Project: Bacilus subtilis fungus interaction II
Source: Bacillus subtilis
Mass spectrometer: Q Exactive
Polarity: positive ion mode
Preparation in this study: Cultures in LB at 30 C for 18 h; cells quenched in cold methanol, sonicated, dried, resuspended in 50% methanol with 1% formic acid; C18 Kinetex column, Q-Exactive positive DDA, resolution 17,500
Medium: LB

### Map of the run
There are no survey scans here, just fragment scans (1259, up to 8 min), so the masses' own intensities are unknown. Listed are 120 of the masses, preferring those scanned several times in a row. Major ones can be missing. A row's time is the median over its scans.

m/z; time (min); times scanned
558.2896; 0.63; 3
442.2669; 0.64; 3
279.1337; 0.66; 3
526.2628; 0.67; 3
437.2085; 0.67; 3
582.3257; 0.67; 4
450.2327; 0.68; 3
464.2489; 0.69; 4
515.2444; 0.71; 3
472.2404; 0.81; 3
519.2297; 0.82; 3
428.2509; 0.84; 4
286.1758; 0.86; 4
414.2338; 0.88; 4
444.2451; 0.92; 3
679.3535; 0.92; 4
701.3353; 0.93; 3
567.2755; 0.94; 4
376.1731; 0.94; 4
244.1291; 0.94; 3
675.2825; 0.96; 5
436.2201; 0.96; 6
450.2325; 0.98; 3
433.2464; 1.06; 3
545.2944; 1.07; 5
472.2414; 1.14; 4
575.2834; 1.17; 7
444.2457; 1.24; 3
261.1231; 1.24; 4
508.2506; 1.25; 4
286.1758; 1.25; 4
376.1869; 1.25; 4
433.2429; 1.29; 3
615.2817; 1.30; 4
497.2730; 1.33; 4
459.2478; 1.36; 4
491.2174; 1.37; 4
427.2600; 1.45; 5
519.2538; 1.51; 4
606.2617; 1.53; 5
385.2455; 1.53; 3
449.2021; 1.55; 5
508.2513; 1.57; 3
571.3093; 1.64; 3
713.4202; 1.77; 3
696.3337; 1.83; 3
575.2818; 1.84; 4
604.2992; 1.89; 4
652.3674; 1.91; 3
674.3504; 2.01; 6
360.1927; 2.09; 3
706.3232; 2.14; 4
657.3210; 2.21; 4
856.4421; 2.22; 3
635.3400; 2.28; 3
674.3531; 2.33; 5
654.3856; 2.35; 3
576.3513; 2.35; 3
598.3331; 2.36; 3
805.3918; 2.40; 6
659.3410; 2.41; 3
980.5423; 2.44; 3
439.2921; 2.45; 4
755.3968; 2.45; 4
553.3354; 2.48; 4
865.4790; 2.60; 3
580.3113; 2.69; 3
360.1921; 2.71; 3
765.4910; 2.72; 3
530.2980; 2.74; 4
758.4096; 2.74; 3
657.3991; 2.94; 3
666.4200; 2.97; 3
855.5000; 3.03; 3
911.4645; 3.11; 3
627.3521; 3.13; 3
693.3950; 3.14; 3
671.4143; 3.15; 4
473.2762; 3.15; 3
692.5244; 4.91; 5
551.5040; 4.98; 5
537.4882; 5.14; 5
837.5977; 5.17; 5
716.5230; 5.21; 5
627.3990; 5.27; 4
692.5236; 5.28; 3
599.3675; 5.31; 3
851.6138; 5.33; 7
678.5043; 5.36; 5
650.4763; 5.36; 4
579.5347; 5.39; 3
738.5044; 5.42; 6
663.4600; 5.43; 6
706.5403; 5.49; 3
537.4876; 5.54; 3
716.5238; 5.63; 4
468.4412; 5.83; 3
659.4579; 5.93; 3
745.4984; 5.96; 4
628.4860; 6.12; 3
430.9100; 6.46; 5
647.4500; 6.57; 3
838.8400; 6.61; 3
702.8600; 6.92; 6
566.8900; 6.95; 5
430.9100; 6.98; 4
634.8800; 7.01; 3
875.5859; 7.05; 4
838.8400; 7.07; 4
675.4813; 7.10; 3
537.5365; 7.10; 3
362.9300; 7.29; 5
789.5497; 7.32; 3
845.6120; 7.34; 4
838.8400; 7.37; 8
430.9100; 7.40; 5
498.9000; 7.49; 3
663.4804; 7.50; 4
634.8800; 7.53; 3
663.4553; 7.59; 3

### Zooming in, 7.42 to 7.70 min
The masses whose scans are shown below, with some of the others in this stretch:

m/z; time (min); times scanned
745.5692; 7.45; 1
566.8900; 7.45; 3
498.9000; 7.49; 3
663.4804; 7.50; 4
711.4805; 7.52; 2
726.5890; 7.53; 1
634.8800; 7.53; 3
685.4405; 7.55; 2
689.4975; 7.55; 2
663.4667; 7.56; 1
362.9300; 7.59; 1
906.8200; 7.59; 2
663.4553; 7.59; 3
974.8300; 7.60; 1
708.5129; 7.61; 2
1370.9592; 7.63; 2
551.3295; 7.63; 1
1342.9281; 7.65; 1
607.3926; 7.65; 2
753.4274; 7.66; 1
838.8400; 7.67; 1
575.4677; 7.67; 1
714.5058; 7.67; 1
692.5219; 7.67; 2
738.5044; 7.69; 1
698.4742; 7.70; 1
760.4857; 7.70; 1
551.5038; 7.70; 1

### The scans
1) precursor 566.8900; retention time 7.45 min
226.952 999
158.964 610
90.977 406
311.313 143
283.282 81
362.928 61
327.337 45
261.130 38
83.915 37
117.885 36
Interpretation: Reads as salt cluster ion.

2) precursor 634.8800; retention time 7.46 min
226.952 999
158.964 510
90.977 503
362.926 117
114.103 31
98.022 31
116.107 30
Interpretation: Reads as salt cluster ion.

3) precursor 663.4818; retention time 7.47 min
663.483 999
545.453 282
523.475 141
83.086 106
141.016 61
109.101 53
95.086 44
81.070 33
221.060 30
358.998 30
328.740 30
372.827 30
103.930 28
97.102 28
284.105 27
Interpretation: Best ion formula, uncertain: C37H68NaO8+.

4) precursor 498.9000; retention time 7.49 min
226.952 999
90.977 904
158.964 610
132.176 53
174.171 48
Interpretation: Reads as salt cluster ion.

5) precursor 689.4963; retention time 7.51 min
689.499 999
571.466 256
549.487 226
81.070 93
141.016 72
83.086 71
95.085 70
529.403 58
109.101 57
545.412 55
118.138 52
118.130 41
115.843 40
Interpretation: Peaks explained: 571.466 C35H64NaO4+, 141.016 C4H6NaO4+, 81.070 C6H9+. Best ion formula, uncertain: C39H70NaO8+.

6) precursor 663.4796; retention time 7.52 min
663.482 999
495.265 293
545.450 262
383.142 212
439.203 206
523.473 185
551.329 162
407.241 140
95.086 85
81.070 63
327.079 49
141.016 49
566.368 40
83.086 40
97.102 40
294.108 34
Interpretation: The ion is C37H68NaO8+. This scan alone may not settle the call.

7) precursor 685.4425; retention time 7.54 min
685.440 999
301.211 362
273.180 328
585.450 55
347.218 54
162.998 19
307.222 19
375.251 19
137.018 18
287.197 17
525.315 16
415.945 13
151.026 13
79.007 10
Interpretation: Best ion formula, uncertain: C42H63NaO4P+. This ion alone may not settle the call.

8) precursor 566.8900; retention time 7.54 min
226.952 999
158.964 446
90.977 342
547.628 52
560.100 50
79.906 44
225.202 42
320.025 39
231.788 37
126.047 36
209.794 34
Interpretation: Reads as salt cluster ion.

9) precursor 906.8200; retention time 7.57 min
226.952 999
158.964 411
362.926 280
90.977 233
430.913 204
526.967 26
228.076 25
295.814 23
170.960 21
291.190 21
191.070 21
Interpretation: Reads as salt cluster ion. This scan alone may not settle the call.

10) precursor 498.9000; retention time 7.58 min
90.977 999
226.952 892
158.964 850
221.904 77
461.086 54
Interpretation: Reads as salt cluster ion.

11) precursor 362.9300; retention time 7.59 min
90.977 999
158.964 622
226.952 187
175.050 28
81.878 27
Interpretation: Reads as salt cluster ion.

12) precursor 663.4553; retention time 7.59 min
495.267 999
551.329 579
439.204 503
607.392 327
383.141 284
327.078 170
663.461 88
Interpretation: Assigned product ions: 607.392 C38H56O4P+, 551.329 C34H48O4P+, 495.267 C30H40O4P+, 439.204 C26H32O4P+. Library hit: Tris(2,4-di-tert-butylphenyl)phosphate; C42H63O4P; [M+H]+; CC(C)(C)c1ccc(OP(=O)(Oc2ccc(C(C)(C)C)cc2C(C)(C)C)Oc2ccc(C(C)(C)C)cc2C(C)(C)C)c(C(C)(C)C)c1.

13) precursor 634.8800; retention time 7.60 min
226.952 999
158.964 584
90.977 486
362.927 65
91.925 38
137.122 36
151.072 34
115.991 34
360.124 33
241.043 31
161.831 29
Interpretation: Reads as salt cluster ion.

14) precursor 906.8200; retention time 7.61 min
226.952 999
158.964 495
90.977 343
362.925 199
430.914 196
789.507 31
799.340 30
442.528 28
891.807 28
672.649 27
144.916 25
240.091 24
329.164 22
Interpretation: Reads as salt cluster ion. This scan alone may not settle the call.

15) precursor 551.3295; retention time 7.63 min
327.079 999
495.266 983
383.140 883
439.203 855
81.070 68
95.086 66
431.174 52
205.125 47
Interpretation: Precursor loses C4H8 to 495.266. Peaks explained: 495.266 C30H40O4P+, 327.079 C18H16O4P+. Tentatively bis(2,4-ditert-butylphenyl) phenyl phosphate, CC(C)(C)c1ccc(OP(=O)(Oc2ccccc2)Oc2ccc(C(C)(C)C)cc2C(C)(C)C)c(C(C)(C)C)c1 (C34H47O4P, [M+H]+). Class: Organic phosphoric acids and derivatives.
Ranked candidates for C34H47O4P [M+H]+:
bis(2,4-ditert-butylphenyl) phenyl phosphate, CC(C)(C)c1ccc(OP(=O)(Oc2ccccc2)Oc2ccc(C(C)(C)C)cc2C(C)(C)C)c(C(C)(C)C)c1: 0.55
not listed: 0.45

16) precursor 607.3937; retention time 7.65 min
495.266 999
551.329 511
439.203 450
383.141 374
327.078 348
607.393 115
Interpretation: Precursor loses C4H8 to 551.329. Best ion formula, uncertain: C38H56O4P+. This scan alone may not settle the call.
Ranked candidates for C38H55O4P [M+H]+:
CC(C)(C)c1ccc(OP(=O)(Oc2ccc(C(C)(C)C)cc2C(C)(C)C)Oc2ccc(C(C)(C)C)cc2C(C)(C)C)cc1 (in silico): 0.10
not listed: 0.90

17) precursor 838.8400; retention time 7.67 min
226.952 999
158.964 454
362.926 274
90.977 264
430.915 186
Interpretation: Reads as salt cluster ion. This scan alone may not settle the call.

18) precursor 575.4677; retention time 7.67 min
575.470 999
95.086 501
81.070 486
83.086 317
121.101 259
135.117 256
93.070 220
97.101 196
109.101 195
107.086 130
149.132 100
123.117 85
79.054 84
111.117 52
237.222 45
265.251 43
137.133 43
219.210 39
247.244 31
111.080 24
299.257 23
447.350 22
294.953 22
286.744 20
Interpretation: C34H64NaO5+; most likely C34H64O5 as [M+Na]+. No structure assigned.

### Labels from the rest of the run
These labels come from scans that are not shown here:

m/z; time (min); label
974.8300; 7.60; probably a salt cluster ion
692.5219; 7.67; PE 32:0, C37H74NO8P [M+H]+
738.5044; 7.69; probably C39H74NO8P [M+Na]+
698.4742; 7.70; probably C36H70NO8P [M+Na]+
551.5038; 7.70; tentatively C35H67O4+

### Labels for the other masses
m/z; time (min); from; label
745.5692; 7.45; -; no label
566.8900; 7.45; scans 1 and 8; probably a salt cluster ion
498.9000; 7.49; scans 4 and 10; probably a salt cluster ion
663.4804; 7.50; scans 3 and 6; tentatively C37H68NaO8+
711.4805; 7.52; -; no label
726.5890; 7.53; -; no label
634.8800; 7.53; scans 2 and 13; probably a salt cluster ion
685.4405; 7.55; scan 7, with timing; probably [M+Na]+ of the molecule that gives 663.4553 (putatively Tris(2,4-di-tert-butylphenyl)phosphate), usually a lab contaminant
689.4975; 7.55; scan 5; tentatively C39H70NaO8+
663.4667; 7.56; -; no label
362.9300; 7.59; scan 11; probably a salt cluster ion
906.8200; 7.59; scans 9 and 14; probably a salt cluster ion
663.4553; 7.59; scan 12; putatively Tris(2,4-di-tert-butylphenyl)phosphate, C42H63O4P [M+H]+, usually a lab contaminant
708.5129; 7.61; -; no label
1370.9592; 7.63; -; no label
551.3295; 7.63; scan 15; tentatively bis(2,4-ditert-butylphenyl) phenyl phosphate, C34H47O4P [M+H]+, usually a lab contaminant
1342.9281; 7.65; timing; probably [2M+NH4]+ of the molecule that gives 663.4553 (putatively Tris(2,4-di-tert-butylphenyl)phosphate), usually a lab contaminant
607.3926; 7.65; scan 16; tentatively C38H56O4P+
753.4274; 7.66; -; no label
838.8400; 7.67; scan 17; probably a salt cluster ion
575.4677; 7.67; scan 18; probably C34H64O5 [M+Na]+
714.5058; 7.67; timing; probably [M+Na]+ of the molecule that gives 692.5219 (PE 32:0)
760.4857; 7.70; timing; probably [M+2Na-H]+ of the molecule that gives 738.5044 (C39H74NO8P)

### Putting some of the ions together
- At 7.59 min, 3 masses probably come from one molecule, putatively Tris(2,4-di-tert-butylphenyl)phosphate (C42H63O4P), usually a lab contaminant: 663.4553 [M+H]+, 685.4405 [M+Na]+ and 1342.9281 [2M+NH4]+.
- At 7.67 min, 2 masses probably come from one molecule, PE 32:0 (C37H74NO8P): 692.5219 [M+H]+ and 714.5058 [M+Na]+.
- At 7.69 min, 2 masses probably come from one molecule, C39H74NO8P: 738.5044 [M+Na]+ and 760.4857 [M+2Na-H]+.